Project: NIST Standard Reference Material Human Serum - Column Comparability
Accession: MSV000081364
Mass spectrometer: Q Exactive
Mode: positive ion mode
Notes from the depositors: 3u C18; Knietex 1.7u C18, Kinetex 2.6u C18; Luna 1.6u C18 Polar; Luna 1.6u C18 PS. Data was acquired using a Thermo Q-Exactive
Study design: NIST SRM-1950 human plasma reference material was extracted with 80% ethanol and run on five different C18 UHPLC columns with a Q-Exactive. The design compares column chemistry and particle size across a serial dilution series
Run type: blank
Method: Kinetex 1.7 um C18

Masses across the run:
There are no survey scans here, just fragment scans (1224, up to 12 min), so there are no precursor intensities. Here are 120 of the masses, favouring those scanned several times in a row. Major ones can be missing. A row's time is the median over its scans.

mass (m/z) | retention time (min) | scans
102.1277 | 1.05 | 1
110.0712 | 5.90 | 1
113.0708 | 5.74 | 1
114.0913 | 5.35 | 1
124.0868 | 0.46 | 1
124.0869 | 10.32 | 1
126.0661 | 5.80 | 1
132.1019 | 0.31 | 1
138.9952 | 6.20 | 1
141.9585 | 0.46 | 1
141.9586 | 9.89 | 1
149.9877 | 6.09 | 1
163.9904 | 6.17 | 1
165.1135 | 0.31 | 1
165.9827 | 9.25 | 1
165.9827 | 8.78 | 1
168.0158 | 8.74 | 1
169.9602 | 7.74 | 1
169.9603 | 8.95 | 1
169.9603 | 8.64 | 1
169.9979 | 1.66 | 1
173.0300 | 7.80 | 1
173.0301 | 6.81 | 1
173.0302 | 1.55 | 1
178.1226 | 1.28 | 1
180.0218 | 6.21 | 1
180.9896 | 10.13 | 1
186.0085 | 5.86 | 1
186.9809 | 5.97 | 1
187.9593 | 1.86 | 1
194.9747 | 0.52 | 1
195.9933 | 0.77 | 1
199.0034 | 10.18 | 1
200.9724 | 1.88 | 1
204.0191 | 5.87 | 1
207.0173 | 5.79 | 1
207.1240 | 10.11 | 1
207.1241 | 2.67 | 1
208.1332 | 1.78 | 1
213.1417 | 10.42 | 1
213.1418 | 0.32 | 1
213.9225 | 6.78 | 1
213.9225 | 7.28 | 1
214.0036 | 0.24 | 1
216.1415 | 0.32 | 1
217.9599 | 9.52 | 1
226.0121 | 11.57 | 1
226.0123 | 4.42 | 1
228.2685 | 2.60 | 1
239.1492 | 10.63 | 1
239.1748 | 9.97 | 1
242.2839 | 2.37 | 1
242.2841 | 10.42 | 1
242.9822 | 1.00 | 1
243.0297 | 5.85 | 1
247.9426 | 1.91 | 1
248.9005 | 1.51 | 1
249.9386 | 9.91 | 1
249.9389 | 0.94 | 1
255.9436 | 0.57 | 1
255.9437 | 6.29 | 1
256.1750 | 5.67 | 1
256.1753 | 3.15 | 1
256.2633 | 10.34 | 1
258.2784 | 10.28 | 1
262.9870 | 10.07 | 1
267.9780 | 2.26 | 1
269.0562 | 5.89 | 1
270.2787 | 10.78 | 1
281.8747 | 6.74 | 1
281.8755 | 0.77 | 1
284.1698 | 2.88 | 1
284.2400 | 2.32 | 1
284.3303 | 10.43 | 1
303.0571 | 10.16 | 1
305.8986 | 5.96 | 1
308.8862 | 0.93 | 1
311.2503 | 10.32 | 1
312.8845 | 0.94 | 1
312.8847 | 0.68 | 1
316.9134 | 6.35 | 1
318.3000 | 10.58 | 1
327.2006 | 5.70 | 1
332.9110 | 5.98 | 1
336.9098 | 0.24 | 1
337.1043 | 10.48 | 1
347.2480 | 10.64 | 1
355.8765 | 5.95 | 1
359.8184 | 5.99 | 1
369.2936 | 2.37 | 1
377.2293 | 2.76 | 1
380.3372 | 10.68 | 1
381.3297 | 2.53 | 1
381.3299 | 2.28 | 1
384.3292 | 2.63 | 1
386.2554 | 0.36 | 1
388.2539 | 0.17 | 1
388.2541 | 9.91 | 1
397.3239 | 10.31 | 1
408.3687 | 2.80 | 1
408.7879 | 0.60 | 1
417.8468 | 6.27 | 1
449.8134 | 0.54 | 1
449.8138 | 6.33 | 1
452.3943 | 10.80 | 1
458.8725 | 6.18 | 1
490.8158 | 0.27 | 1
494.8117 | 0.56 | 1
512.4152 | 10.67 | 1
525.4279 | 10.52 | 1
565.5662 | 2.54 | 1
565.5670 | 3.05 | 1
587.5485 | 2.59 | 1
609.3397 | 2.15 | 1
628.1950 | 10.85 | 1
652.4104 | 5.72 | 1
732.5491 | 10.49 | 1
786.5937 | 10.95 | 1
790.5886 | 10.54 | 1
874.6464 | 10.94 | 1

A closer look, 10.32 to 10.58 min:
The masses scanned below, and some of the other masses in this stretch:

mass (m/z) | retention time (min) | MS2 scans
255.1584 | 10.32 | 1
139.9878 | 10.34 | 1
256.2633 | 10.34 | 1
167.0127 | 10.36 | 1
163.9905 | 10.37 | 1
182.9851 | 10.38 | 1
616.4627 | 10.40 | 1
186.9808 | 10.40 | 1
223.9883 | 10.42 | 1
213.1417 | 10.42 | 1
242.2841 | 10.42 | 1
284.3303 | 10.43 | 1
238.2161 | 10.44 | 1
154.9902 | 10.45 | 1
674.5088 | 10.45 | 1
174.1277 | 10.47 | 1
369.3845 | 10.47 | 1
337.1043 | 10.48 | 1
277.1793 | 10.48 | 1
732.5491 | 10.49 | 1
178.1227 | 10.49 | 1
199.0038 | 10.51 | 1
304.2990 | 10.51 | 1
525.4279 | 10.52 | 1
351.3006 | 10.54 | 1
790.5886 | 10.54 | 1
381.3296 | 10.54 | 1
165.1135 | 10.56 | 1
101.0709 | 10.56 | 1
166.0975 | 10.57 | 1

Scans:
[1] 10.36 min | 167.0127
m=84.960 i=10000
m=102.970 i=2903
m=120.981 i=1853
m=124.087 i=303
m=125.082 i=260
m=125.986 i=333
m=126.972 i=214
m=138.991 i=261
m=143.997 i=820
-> Reads as inorganic or metal-containing ion. Confidence 0.80.

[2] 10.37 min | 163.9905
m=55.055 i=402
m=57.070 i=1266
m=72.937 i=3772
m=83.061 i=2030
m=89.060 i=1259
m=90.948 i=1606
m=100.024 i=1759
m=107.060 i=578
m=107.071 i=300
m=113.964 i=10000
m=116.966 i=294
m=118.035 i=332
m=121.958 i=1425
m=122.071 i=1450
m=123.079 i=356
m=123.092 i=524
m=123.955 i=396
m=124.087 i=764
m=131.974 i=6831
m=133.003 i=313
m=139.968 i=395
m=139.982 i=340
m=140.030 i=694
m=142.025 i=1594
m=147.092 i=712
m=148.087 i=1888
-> Reads as inorganic or metal-containing ion. Confidence 0.80.

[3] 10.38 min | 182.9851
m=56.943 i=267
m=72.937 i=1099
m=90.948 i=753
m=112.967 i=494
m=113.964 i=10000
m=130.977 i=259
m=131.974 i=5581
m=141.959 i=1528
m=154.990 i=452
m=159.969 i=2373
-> Reads as inorganic or metal-containing ion. Confidence 0.80.

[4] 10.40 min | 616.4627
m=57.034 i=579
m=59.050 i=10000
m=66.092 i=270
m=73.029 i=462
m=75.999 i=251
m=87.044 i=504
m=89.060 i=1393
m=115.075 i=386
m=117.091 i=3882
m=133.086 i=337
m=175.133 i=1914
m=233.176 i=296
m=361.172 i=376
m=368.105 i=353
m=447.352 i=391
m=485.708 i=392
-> [M+NH4]+ of C30H62O11: PPG (10), CC(O)COC(C)COC(C)COC(C)COC(C)COC(C)COC(C)COC(C)COC(C)COC(C)CO, or an isomer much like it. Confidence 0.97. Likely class: Organooxygen compounds.
Structure candidates for C30H62O11 [M+NH4]+, most likely first:
- 0.40 PPG (10), CC(O)COC(C)COC(C)COC(C)COC(C)COC(C)COC(C)COC(C)COC(C)COC(C)CO
- 0.06 CC(O)COC(C)COC(C)COC(C)COC(C)COCC(C)OCC(C)OCC(C)OCC(C)OCC(C)O
- 0.54 something else
Peaks:
- 57.034 C3H5O+
- 59.050 C3H7O+
- 73.029 C3H5O2+
- 87.044 C4H7O2+
- 89.060 C4H9O2+
- 117.091 C6H13O2+
- 175.133 C9H19O3+

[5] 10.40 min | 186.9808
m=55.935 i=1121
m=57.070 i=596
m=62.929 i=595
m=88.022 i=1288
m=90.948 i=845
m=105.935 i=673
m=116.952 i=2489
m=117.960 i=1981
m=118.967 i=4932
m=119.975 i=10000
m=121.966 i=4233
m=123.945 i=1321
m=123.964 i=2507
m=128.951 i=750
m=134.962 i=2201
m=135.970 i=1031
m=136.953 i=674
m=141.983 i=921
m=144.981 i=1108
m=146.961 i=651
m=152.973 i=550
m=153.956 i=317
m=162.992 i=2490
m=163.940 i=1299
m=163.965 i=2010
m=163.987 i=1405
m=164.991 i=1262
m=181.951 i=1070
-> Reads as inorganic or metal-containing ion. Confidence 0.80.

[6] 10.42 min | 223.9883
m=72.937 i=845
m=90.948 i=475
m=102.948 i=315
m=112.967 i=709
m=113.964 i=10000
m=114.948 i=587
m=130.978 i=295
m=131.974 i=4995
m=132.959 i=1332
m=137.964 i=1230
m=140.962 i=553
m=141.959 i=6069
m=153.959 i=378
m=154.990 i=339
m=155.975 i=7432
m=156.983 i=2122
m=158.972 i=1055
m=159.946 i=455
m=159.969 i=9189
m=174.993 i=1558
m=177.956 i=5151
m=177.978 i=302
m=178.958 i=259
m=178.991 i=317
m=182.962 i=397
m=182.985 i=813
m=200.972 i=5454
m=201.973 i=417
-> Reads as inorganic or metal-containing ion. Confidence 0.80.

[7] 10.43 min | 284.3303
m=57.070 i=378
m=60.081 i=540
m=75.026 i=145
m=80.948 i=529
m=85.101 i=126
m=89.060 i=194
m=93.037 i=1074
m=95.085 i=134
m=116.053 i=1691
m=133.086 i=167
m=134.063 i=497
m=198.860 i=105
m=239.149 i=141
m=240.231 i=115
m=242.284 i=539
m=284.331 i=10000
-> Best ion formula, uncertain: C19H42N+.

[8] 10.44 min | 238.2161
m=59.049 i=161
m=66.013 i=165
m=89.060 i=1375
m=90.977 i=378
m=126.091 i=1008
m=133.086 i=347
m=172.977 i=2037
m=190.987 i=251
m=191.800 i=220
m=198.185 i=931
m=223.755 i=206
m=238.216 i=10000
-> Best ion formula, uncertain: C15H28NO+. This scan alone may not settle the call.

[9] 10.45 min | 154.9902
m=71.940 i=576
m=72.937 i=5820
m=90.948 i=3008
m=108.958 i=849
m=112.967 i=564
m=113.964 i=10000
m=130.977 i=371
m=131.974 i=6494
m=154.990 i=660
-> Reads as inorganic or metal-containing ion. Confidence 0.80.

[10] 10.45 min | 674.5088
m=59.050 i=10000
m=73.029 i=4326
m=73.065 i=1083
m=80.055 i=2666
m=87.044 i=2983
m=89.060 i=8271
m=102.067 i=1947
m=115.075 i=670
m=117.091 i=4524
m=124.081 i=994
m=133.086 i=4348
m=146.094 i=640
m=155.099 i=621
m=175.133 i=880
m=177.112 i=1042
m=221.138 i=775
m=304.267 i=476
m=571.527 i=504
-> Tentatively PPG (11), CC(O)COC(C)COC(C)COC(C)COC(C)COC(C)COC(C)COC(C)COC(C)COC(C)COC(C)CO (C33H68O12, [M+NH4]+). Confidence 0.54. Likely class: Organooxygen compounds.
Structure candidates for C33H68O12 [M+NH4]+, most likely first:
- 0.54 PPG (11), CC(O)COC(C)COC(C)COC(C)COC(C)COC(C)COC(C)COC(C)COC(C)COC(C)COC(C)CO
- 0.46 something else
Peaks:
- 59.050 C3H7O+
- 73.029 C3H5O2+
- 73.065 C4H9O+
- 87.044 C4H7O2+
- 89.060 C4H9O2+
- 115.075 C6H11O2+
- 117.091 C6H13O2+
- 133.086 C6H13O3+
- 175.133 C9H19O3+
- 177.112 C8H17O4+
- 221.138 C10H21O5+

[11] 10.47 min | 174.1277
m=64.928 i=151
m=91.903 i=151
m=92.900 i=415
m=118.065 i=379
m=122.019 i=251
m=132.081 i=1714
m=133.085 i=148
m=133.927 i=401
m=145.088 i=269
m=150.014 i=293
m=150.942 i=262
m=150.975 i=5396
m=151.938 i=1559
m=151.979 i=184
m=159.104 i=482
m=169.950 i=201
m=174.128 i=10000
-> Ion formula C12H16N+; adduct and structure open. This scan alone may not settle the call.

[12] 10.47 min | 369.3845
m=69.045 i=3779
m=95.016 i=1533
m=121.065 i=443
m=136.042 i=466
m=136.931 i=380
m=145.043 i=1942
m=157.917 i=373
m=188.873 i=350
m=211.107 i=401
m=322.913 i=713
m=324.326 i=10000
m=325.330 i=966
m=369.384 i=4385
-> Best ion formula, uncertain: C23H49N2O+. Confidence 0.79.
Structure candidates for C23H48N2O [M+H]+, most likely first:
- 0.38 Stearamidopropyl dimethylamine, CCCCCCCCCCCCCCCCCC(=O)NCCCN(C)C
- 0.10 N-[3-(dimethylamino)propyl]-16-methylheptadecanamide, CC(C)CCCCCCCCCCCCCCC(=O)NCCCN(C)C
- 0.04 N-[1-(dimethylamino)propan-2-yl]octadecanamide, CCCCCCCCCCCCCCCCCC(=O)NC(C)CN(C)C
- 0.48 something else
Peaks:
- 69.045 C3H5N2+
- 324.326 C21H42NO+ loss of C2H7N
- 369.384 precursor

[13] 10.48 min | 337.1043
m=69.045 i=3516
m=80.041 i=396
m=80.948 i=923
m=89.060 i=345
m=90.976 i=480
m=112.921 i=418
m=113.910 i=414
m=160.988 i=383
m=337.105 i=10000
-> No confident match or formula.

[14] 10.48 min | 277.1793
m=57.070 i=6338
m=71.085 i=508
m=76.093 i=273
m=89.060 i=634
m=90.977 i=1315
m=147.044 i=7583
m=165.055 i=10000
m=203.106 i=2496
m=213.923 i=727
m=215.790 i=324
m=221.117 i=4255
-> [M+H]+ of C17H24O3; a weak lead is 3,5-Di-tert-butyl-4-hydroxycinnamic acid, (E)-, CC(C)(C)c1cc(C=CC(=O)O)cc(C(C)(C)C)c1O or something close to it. Confidence 0.52. Likely class: Cinnamic acids and derivatives.
Structure candidates for C17H24O3 [M+H]+, most likely first:
- 0.41 3,5-Di-tert-butyl-4-hydroxycinnamic acid, (E)-, CC(C)(C)c1cc(C=CC(=O)O)cc(C(C)(C)C)c1O
- 0.04 6,8-ditert-butyl-2-hydroxy-2,3-dihydrochromen-4-one, CC(C)(C)c1cc2c(c(C(C)(C)C)c1)OC(O)CC2=O
- 0.55 something else
Peaks:
- 57.070 C4H9+
- 71.085 C5H11+
- 147.044 C9H7O2+
- 165.055 C9H9O3+
- 203.106 C13H15O2+ loss of C4H10O
- 221.117 C13H17O3+ loss of C4H8

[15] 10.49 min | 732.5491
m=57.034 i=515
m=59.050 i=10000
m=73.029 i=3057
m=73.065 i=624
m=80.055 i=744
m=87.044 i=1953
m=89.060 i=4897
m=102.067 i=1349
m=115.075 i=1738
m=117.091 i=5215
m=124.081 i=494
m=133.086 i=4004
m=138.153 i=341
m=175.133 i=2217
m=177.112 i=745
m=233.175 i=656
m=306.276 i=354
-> [M+NH4]+ of C36H74O13, probably PPG (12), CC(O)COC(C)COC(C)COC(C)COC(C)COC(C)COC(C)COC(C)COC(C)COC(C)COC(C)COC(C)CO. Confidence 0.82. Likely class: Organooxygen compounds.
Structure candidates for C36H74O13 [M+NH4]+, most likely first:
- 0.82 PPG (12), CC(O)COC(C)COC(C)COC(C)COC(C)COC(C)COC(C)COC(C)COC(C)COC(C)COC(C)COC(C)CO
- 0.18 something else
Peaks:
- 57.034 C3H5O+
- 59.050 C3H7O+
- 73.029 C3H5O2+
- 73.065 C4H9O+
- 87.044 C4H7O2+
- 89.060 C4H9O2+ from *COC(C)CO
- 115.075 C6H11O2+
- 117.091 C6H13O2+
- 133.086 C6H13O3+
- 175.133 C9H19O3+
- 177.112 C8H17O4+
- 233.175 C12H25O4+

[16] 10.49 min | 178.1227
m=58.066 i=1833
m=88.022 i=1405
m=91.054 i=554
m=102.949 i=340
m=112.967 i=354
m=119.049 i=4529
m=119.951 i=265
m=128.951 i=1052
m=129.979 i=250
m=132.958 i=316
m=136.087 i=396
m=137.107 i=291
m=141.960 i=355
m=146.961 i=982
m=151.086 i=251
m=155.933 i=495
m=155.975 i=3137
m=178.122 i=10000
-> Ion formula C11H16NO+; adduct and structure open.

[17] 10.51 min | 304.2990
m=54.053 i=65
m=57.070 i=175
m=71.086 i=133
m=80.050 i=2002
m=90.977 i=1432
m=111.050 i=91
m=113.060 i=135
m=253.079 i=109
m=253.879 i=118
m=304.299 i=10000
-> [M]+ of C21H38N; probably Cetylpyridinium, CCCCCCCCCCCCCCCC[n+]1ccccc1 or a near isomer. Confidence 0.85. Likely class: Pyridines and derivatives.
Structure candidates for C21H38N [M]+, most likely first:
- 0.47 Cetylpyridinium, CCCCCCCCCCCCCCCC[n+]1ccccc1
- 0.53 something else
Peaks:
- 57.070 C4H9+
- 71.086 C5H11+
- 80.050 C5H6N+
- 304.299 precursor

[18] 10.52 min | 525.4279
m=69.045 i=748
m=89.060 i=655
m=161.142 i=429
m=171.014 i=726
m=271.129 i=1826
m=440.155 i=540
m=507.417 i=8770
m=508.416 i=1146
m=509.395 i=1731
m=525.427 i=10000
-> Ranked ion formulas (unconfirmed): C30H57N2O5+, score 0.25. Neutral losses: H2O to 507.417.

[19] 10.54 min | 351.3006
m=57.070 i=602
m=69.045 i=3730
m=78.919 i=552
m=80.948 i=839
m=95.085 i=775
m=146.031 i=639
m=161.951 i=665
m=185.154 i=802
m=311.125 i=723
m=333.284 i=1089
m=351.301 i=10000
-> Best ion formula, uncertain: C21H39N2O2+. Confidence 0.73.
Structure candidates for C21H38N2O2 [M+H]+, most likely first:
- 0.14 2-heptadecyl-1H-imidazole-5-carboxylic acid, CCCCCCCCCCCCCCCCCc1ncc(C(=O)O)[nH]1
- 0.86 something else
Peaks:
- 57.070 C4H9+
- 69.045 C3H5N2+
- 95.085 C7H11+
- 185.154 C11H21O2+
- 351.301 precursor

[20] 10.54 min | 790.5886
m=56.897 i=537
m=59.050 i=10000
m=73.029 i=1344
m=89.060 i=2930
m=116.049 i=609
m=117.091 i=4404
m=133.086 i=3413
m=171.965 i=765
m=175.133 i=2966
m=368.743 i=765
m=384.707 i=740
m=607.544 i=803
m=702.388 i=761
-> [M+NH4]+ of C39H80O14, probably CC(O)COC(C)COC(C)COC(C)COC(C)COC(C)COC(C)COC(C)COC(C)COC(C)COC(C)COC(C)COC(C)CO. This scan alone may not settle the call. Confidence 0.72.
Structure candidates for C39H80O14 [M+NH4]+, most likely first:
- 0.72 CC(O)COC(C)COC(C)COC(C)COC(C)COC(C)COC(C)COC(C)COC(C)COC(C)COC(C)COC(C)COC(C)CO
- 0.28 something else
Peaks:
- 59.050 C3H7O+
- 73.029 C3H5O2+
- 89.060 C4H9O2+ from *COC(C)CO
- 117.091 C6H13O2+
- 133.086 C6H13O3+
- 175.133 C9H19O3+

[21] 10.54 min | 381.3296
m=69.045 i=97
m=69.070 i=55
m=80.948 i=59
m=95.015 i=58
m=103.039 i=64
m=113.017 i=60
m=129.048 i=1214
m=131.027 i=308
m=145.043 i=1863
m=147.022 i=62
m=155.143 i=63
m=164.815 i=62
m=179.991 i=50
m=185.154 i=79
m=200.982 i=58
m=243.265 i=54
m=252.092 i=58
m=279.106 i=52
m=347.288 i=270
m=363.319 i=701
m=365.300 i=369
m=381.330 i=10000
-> Neutral losses: H2O to 363.319.

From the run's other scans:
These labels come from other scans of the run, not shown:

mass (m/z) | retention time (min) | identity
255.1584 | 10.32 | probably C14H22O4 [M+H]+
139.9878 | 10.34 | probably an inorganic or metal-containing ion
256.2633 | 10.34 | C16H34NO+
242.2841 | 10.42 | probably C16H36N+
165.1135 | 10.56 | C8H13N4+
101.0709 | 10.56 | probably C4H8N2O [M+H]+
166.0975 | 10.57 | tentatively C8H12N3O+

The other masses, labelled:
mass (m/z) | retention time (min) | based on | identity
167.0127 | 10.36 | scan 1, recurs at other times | probably an inorganic or metal-containing ion (perhaps background, or a peak's tail)
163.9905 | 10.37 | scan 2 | probably an inorganic or metal-containing ion
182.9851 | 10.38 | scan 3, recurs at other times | probably an inorganic or metal-containing ion (perhaps background, or a peak's tail)
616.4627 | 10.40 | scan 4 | PPG (10) or an isomer, C30H62O11 [M+NH4]+, usually a lab contaminant
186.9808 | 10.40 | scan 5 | probably an inorganic or metal-containing ion
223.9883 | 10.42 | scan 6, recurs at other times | probably an inorganic or metal-containing ion (perhaps background, or a peak's tail)
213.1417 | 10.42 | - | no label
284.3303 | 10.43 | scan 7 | tentatively C19H42N+
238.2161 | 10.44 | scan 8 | tentatively C15H28NO+
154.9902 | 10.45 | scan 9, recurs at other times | probably an inorganic or metal-containing ion (perhaps background, or a peak's tail)
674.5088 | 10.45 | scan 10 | tentatively PPG (11), C33H68O12 [M+NH4]+, usually a lab contaminant
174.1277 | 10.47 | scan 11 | probably C12H16N+
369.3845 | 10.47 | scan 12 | tentatively C23H49N2O+
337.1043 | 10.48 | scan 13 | no label
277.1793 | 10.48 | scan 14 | tentatively 3,5-Di-tert-butyl-4-hydroxycinnamic acid, (E)- or an isomer, C17H24O3 [M+H]+, usually a lab contaminant
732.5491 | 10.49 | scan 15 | likely PPG (12), C36H74O13 [M+NH4]+, usually a lab contaminant
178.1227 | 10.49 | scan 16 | probably C11H16NO+
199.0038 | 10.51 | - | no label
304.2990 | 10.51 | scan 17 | likely Cetylpyridinium or an isomer, C21H38N [M]+, usually a lab contaminant
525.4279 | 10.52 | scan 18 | no label
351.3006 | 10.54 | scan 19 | tentatively C21H39N2O2+
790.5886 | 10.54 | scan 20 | likely CC(O)COC(C)COC(C)COC(C)COC(C)COC(C)COC(C)COC(C)COC(C)COC(C)COC(C)COC(C)COC(C)CO, C39H80O14 [M+NH4]+, usually a lab contaminant
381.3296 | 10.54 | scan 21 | no label